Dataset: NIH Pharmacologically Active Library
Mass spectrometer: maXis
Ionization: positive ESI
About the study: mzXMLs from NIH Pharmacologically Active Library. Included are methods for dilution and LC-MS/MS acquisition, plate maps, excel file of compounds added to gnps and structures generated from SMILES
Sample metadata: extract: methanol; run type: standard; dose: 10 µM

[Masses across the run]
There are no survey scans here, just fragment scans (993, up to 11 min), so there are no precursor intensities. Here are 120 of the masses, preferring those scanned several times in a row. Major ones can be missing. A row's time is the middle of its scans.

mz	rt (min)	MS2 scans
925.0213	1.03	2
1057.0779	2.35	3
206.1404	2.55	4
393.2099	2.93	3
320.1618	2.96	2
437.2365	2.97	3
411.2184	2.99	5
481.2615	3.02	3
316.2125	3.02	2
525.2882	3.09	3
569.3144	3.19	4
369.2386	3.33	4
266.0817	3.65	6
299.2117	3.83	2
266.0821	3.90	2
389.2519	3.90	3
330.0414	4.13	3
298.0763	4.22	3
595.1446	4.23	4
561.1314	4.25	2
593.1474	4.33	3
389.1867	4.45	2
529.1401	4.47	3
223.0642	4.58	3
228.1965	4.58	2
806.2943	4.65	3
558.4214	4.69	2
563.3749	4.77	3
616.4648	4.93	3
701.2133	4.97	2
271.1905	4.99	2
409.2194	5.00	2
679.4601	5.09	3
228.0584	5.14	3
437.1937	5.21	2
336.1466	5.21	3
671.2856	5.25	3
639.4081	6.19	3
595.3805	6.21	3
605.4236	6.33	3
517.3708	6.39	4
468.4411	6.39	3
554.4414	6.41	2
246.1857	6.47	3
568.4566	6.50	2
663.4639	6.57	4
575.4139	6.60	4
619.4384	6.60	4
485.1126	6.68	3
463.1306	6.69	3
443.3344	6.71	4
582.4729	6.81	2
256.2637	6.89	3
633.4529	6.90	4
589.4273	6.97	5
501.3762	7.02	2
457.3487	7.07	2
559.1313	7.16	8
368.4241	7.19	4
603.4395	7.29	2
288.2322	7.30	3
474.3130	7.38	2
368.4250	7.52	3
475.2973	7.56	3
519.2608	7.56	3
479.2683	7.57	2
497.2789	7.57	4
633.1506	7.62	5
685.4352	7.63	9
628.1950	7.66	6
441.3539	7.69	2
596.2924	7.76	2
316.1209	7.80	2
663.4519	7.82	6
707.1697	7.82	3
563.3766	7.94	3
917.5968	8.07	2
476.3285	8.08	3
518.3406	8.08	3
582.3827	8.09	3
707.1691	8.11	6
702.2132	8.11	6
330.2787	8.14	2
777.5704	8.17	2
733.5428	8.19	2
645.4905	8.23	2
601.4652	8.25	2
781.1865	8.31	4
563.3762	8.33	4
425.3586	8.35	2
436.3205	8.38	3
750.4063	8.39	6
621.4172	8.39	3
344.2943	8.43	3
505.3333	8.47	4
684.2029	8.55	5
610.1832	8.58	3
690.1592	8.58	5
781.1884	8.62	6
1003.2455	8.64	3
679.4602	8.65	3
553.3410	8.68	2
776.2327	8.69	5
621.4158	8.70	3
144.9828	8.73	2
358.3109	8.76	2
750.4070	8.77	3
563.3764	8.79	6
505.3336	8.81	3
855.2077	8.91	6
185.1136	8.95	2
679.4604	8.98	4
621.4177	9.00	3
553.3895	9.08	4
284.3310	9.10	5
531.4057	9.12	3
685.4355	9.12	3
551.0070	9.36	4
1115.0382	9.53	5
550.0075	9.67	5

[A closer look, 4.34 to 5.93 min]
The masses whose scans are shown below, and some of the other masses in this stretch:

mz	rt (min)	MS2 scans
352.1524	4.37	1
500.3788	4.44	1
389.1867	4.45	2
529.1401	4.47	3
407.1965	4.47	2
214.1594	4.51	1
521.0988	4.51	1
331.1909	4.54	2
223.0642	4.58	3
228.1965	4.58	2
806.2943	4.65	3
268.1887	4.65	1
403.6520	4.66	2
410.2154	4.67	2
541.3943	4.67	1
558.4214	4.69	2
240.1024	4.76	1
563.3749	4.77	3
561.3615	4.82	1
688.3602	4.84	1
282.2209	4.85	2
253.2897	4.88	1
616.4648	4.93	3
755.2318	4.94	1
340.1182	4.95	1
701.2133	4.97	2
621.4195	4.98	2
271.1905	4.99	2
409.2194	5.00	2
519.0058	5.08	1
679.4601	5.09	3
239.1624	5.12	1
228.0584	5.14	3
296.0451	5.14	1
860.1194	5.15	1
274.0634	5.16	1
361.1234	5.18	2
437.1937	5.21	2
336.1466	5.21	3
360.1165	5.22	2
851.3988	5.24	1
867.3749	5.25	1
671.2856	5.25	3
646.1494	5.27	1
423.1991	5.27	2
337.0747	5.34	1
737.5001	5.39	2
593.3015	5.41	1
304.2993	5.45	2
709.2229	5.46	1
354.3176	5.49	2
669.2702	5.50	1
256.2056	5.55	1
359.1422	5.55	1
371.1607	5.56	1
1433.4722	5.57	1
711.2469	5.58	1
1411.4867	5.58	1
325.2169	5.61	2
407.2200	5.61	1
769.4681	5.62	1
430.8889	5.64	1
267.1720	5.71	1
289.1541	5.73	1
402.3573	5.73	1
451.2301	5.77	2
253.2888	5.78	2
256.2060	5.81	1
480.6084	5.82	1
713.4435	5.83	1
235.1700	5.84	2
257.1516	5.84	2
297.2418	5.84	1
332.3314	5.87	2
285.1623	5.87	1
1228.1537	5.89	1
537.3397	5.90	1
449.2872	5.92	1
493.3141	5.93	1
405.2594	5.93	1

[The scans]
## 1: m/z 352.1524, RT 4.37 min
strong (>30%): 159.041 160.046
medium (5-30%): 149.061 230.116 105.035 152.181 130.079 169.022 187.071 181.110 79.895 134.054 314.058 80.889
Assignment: [M+H]+ of C19H20F3NO2; best candidate, uncertain: benfluorex, CC(Cc1cccc(C(F)(F)F)c1)NCCOC(=O)c1ccccc1. Likely class: Benzene and substituted derivatives.
Peaks: 149.061: C9H9O2+ | 159.041: C8H6F3+ | 187.071: C10H10F3+
Structure candidates for C19H20F3NO2 [M+H]+, most likely first: benfluorex, CC(Cc1cccc(C(F)(F)F)c1)NCCOC(=O)c1ccccc1 (62%) | CC(Cc1ccc(C(F)(F)F)cc1)NCCOC(=O)c1ccccc1 (8%) | none of these (30%)

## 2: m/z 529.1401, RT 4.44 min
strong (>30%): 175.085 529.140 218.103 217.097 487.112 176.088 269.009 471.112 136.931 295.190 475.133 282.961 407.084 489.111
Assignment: [M+H]+ of C26H26Cl2N4O4; best candidate, uncertain: CC(=O)N1C=CN(c2ccc(OCC3COC(Cn4ccnc4)(c4ccc(Cl)cc4Cl)O3)cc2)CC1. This scan alone may not settle the call.
Peaks: 175.085: C10H11N2O+ | 218.103: C9H17ClN3O+ | 475.133: C23H25Cl2N4O3+ loss of C3H2O | 487.112: C25H25Cl2N2O4+ loss of CH2N2 | 489.111: C23H23Cl2N4O4+ loss of C3H4 | 529.140: C26H27Cl2N4O4+ (precursor)
Structure candidates for C26H26Cl2N4O4 [M+H]+, most likely first: CC(=O)N1C=CN(c2ccc(OCC3COC(Cn4ccnc4)(c4ccc(Cl)cc4Cl)O3)cc2)CC1 (68%) | none of these (32%)

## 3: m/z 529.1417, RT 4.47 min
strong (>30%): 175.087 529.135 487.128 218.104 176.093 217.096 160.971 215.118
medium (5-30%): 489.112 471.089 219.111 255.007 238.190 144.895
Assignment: [M+H]+ of C26H26Cl2N4O4, probably CC(=O)N1C=CN(c2ccc(OCC3COC(Cn4ccnc4)(c4ccc(Cl)cc4Cl)O3)cc2)CC1.
Peaks: 218.104: C9H17ClN3O+ | 471.089: C24H21Cl2N2O4+ loss of C2H6N2 | 487.128: C24H25Cl2N4O3+ loss of C2H2O | 489.112: C23H23Cl2N4O4+ loss of C3H4 | 529.135: C26H27Cl2N4O4+ (precursor)
Structure candidates for C26H26Cl2N4O4 [M+H]+, most likely first: CC(=O)N1C=CN(c2ccc(OCC3COC(Cn4ccnc4)(c4ccc(Cl)cc4Cl)O3)cc2)CC1 (73%) | none of these (27%)

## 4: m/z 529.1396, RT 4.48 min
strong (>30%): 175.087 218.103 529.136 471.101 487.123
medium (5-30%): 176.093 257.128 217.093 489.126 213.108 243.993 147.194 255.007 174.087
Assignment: [M+H]+ of C26H26Cl2N4O4, probably CC(=O)N1C=CN(c2ccc(OCC3COC(Cn4ccnc4)(c4ccc(Cl)cc4Cl)O3)cc2)CC1.
Peaks: 174.087: C6H12N3O3+ | 213.108: C6H18ClN4O2+ | 217.093: C7H13N4O4+ | 218.103: C9H17ClN3O+ | 471.101: C23H21Cl2N4O3+ loss of C3H6O | 487.123: C24H25Cl2N4O3+ loss of C2H2O | 529.136: C26H27Cl2N4O4+ (precursor)
Structure candidates for C26H26Cl2N4O4 [M+H]+, most likely first: CC(=O)N1C=CN(c2ccc(OCC3COC(Cn4ccnc4)(c4ccc(Cl)cc4Cl)O3)cc2)CC1 (73%) | none of these (27%)

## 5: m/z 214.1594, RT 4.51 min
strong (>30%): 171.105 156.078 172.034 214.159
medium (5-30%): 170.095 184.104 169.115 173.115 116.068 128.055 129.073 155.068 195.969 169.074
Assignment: Best ion formula, uncertain: C15H20N+. Much of the strong signal is not assigned to this ion.

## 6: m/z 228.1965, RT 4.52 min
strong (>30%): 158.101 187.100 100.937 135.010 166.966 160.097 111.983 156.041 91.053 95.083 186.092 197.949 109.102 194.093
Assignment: Best ion formula, uncertain: C13H26NO2+. This scan alone may not settle the call. Much of the strong signal is not assigned to this ion.

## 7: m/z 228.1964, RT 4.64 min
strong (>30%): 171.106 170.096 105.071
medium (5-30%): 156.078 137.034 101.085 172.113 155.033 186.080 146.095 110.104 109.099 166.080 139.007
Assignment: Best ion formula, uncertain: C13H26NO2+. Much of the strong signal is not assigned to this ion.

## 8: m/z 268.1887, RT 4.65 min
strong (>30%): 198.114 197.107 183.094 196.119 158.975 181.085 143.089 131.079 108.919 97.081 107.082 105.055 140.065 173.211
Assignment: Best ion formula, uncertain: C15H26NO3+. This scan alone may not settle the call. Much of the strong signal is not assigned to this ion.

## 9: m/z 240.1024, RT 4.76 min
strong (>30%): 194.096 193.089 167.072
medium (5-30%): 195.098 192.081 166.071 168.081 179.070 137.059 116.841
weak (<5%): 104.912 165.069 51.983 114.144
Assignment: Likely formula C15H13NO2 ([M+H]+, ion C15H14NO2+).
Peaks: 137.059: C8H9O2+ | 165.069: C13H9+ loss of C2H5NO2 | 168.081: C12H10N+ loss of C3H4O2 | 192.081: C14H10N+ loss of CH4O2 | 194.096: C14H12N+ loss of CH2O2

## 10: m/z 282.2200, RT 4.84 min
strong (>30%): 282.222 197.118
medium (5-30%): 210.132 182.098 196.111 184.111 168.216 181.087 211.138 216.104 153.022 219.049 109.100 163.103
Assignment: Best ion formula, uncertain: C20H28N+.

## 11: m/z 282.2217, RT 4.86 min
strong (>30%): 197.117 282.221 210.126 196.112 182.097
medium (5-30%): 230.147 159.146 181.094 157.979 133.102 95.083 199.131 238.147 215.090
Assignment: Best ion formula, uncertain: C20H28N+. This scan alone may not settle the call. Much of the strong signal is not assigned to this ion.

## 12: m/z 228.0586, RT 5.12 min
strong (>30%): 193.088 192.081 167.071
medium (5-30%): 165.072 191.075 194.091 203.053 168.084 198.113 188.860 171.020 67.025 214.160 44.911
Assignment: Best ion formula, uncertain: C14H11ClN+.
Peaks: 192.081: C14H10N+ loss of HCl

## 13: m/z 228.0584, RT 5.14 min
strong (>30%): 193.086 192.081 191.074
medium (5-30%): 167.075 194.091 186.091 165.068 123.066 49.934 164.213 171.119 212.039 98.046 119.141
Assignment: Best ion formula, uncertain: C14H11ClN+.
Peaks: 165.068: C13H9+ loss of CH2ClN | 192.081: C14H10N+ loss of HCl

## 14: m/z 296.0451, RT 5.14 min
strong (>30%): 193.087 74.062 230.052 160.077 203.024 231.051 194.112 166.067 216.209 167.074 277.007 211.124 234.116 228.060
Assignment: [M+Na]+ of C15H12ClNO2; best candidate, uncertain: Carprofen, CC(C(=O)O)c1ccc2c(c1)[nH]c1ccc(Cl)cc12. Much of the strong signal is not assigned to this ion.

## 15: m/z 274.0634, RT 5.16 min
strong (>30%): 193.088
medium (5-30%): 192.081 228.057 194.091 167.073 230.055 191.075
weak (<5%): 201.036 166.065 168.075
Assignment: Appears at about the same time as scan 14, and the two masses fit one molecule, C15H12ClNO2, as [M+Na]+ there and [M+H]+ here. The ion is then C15H13ClNO2+.
Peaks: 192.081: C14H10N+ loss of CH3ClO2 | 228.057: C14H11ClN+ loss of CH2O2

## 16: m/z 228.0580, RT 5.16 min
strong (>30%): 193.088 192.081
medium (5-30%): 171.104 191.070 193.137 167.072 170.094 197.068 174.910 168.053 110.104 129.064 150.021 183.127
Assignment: Best ion formula, uncertain: C14H11ClN+. Much of the strong signal is not assigned to this ion.

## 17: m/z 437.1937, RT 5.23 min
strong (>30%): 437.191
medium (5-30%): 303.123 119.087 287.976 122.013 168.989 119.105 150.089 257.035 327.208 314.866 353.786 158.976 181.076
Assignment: Best ion formula, uncertain: C24H30NaO6+. This ion alone may not settle the call.

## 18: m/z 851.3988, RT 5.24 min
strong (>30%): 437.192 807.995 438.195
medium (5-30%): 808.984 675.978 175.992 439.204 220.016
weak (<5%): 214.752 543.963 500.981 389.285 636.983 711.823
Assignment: Best ion formula, uncertain: C48H60NaO12+. This scan alone may not settle the call.

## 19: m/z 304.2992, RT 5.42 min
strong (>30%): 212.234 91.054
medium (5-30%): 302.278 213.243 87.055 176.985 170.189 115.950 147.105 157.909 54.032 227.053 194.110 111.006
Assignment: The ion is C21H38N+. Likely class: Benzene and substituted derivatives.
Peaks: 91.054: C7H7+ | 170.189: C11H24N+ | 212.234: C14H30N+ loss of C7H8

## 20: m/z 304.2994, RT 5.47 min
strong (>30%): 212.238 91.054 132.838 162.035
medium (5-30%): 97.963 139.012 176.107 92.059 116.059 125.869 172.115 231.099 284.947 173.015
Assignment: Best ion formula, uncertain: C21H38N+. Much of the strong signal is not assigned to this ion.

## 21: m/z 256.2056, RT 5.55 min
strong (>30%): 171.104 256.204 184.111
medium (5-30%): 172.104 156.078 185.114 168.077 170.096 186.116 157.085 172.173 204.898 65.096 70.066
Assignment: Likely formula C18H25N ([M+H]+, ion C18H26N+).
Peaks: 70.066: C4H8N+ | 170.096: C12H12N+ loss of C6H14 | 184.111: C13H14N+ loss of C5H12 | 256.204: C18H26N+ (precursor)
Structure candidates for C18H25N [M+H]+, most likely first: 3,5-diethyl-1-phenyl-2-propyl-2H-pyridine, CCCC1C(CC)=CC(CC)=CN1c1ccccc1 (13%) | 3-heptyl-2,4-dimethylquinoline, CCCCCCCc1c(C)nc2ccccc2c1C (11%) | none of these (76%)

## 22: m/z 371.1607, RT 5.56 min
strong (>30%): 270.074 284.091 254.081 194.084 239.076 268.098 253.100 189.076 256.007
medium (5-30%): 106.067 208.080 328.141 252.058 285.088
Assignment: The ion is C20H23N2O5+.
Peaks: 189.076: C8H13O5+ | 254.081: C15H12NO3+ | 268.098: C16H14NO3+ | 270.074: C15H12NO4+ | 284.091: C16H14NO4+ loss of C4H9NO

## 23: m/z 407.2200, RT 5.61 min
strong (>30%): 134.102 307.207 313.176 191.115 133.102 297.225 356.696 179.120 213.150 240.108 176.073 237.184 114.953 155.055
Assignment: Best ion formula, uncertain: C24H32NaO4+. This ion alone may not settle the call. Much of the strong signal is not assigned to this ion.

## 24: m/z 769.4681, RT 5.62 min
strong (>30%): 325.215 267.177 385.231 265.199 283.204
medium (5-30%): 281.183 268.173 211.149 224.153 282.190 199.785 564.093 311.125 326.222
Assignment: Best ion formula, uncertain: C48H65O8+. This ion alone may not settle the call.
Peaks: 211.149: C16H19+ | 265.199: C13H29O5+ | 267.177: C12H27O6+ | 283.204: C20H27O+ | 311.125: C19H19O4+ | 325.215: C22H29O2+

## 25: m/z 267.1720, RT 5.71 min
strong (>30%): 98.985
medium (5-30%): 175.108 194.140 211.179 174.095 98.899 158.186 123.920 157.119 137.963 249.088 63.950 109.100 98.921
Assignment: Best ion formula, uncertain: C12H28O4P+.
Peaks: 98.985: H4O4P+ | 109.100: C8H13+

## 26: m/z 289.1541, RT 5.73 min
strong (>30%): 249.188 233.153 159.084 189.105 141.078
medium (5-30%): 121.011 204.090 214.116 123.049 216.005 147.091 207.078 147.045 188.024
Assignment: Best ion formula, uncertain: C12H27NaO4P+. This ion alone may not settle the call. Much of the strong signal is not assigned to this ion.

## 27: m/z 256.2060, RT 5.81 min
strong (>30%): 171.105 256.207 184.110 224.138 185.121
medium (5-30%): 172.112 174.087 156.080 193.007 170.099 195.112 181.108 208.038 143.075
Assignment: Best ion formula, uncertain: C18H26N+. Much of the strong signal is not assigned to this ion.

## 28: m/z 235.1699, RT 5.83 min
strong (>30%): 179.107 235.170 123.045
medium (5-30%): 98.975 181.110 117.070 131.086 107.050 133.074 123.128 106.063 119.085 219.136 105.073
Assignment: The ion is C15H23O2+.
Peaks: 107.050: C7H7O+ | 117.070: C9H9+ | 119.085: C9H11+ | 123.045: C7H7O2+ | 131.086: C10H11+ | 179.107: C11H15O2+ loss of C4H8 | 219.136: C14H19O2+ loss of CH4 | 235.170: C15H23O2+ (precursor)

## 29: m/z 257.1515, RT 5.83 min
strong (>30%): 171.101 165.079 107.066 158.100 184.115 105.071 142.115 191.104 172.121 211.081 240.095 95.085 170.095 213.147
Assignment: Best ion formula, uncertain: C15H22NaO2+. This ion alone may not settle the call. Much of the strong signal is not assigned to this ion.

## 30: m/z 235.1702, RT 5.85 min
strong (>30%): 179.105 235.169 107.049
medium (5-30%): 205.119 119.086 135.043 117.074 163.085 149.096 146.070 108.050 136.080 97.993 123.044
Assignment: Best ion formula, uncertain: C15H23O2+.

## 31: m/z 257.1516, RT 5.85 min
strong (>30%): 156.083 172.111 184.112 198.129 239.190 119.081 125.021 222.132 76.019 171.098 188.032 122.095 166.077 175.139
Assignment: The ion is C15H22NaO2+. This ion alone may not settle the call. Much of the strong signal is not assigned to this ion.

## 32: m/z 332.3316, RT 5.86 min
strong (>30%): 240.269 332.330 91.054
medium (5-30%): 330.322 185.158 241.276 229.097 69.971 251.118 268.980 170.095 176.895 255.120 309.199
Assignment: Tentatively Benzyl-dimethyl-tetradecylammonium, CCCCCCCCCCCCCC[N+](C)(C)Cc1ccccc1 or a related isomer (C23H42N, [M]+). Much of the strong signal is not assigned to this ion.

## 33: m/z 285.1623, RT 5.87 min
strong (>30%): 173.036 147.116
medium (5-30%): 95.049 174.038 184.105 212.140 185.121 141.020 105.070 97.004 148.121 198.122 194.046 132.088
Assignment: Likely formula C15H25O3P ([M+H]+, ion C15H26O3P+). Likely class: Benzene and substituted derivatives. This scan alone may not settle the call.
Peaks: 97.004: CH6O3P+ | 105.070: C8H9+ | 147.116: C11H15+ | 173.036: C7H10O3P+

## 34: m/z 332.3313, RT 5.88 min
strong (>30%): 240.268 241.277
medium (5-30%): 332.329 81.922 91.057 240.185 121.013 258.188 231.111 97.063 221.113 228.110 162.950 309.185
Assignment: Tentatively Benzyl-dimethyl-tetradecylammonium, CCCCCCCCCCCCCC[N+](C)(C)Cc1ccccc1 or a related isomer (C23H42N, [M]+). Much of the strong signal is not assigned to this ion.

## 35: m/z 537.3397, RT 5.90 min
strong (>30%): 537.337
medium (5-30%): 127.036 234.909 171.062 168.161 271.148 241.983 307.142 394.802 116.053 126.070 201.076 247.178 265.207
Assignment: Best ion formula, uncertain: C28H50NaO8+. This scan alone may not settle the call.

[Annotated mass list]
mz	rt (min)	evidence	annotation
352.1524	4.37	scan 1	tentatively benfluorex, C19H20F3NO2 [M+H]+
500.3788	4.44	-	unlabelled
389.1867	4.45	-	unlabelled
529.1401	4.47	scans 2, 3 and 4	likely CC(=O)N1C=CN(c2ccc(OCC3COC(Cn4ccnc4)(c4ccc(Cl)cc4Cl)O3)cc2)CC1, C26H26Cl2N4O4 [M+H]+
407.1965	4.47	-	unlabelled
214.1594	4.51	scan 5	tentatively C15H20N+ (the spectrum may be mixed)
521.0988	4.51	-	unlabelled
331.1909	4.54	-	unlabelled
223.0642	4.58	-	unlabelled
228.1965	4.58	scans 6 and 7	tentatively C13H26NO2+ (the spectrum may be mixed)
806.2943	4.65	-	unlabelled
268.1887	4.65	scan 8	tentatively C15H26NO3+ (the spectrum may be mixed)
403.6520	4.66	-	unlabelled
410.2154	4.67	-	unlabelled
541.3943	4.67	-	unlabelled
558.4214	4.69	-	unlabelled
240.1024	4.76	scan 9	probably C15H13NO2 [M+H]+
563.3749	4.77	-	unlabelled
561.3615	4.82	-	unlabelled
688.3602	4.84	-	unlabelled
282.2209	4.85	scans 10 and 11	tentatively C20H28N+
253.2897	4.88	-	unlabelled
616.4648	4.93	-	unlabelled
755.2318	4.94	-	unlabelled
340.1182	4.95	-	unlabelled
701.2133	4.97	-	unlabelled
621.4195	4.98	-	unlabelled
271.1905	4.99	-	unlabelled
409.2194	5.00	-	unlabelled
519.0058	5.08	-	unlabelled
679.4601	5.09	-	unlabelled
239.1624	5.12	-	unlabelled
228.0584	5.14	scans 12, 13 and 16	tentatively C14H11ClN+
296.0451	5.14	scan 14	tentatively Carprofen, C15H12ClNO2 [M+Na]+ (the spectrum may be mixed)
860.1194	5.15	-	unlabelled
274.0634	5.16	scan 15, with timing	probably [M+H]+ of the molecule that gives 296.0451 (tentatively Carprofen)
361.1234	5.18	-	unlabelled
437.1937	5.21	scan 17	tentatively C24H30NaO6+
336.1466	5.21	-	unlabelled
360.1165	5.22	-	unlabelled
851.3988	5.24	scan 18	tentatively C48H60NaO12+
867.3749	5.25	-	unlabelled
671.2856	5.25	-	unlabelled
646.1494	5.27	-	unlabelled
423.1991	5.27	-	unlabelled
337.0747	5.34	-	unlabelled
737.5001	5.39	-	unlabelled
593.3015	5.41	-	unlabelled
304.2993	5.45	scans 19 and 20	C21H38N+
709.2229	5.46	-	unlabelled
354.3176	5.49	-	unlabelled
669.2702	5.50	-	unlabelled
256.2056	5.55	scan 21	probably C18H25N [M+H]+
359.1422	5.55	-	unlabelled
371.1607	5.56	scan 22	C20H23N2O5+
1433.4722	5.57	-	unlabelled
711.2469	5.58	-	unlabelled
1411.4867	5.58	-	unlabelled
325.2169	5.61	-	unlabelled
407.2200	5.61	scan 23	tentatively C24H32NaO4+ (the spectrum may be mixed)
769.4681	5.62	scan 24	tentatively C48H65O8+
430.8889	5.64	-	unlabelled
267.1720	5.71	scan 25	tentatively C12H28O4P+
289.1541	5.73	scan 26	tentatively C12H27NaO4P+ (the spectrum may be mixed)
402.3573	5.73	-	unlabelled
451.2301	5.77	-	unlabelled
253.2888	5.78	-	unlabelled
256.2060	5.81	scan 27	tentatively C18H26N+ (the spectrum may be mixed)
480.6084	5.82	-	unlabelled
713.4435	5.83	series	probably an ethoxylated polymer, in a series 44.026 Da apart in neutral mass
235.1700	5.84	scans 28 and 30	C15H23O2+
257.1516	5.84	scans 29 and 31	tentatively C15H22NaO2+ (the spectrum may be mixed)
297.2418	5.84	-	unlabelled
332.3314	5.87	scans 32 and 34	tentatively Benzyl-dimethyl-tetradecylammonium or an isomer, C23H42N [M]+ (the spectrum may be mixed), usually a lab contaminant
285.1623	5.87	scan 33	probably C15H25O3P [M+H]+
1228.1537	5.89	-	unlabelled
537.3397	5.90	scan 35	tentatively C28H50NaO8+, in a PEG-type series, so probably a contaminant
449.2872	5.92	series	probably an ethoxylated polymer, in a series 44.026 Da apart in neutral mass
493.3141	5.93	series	probably an ethoxylated polymer, in a series 44.026 Da apart in neutral mass
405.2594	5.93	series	probably an ethoxylated polymer, in a series 44.026 Da apart in neutral mass

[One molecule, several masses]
- At 5.14 min, 2 masses probably come from one molecule, tentatively Carprofen (C15H12ClNO2): 296.0451 [M+Na]+ and 274.0634 [M+H]+.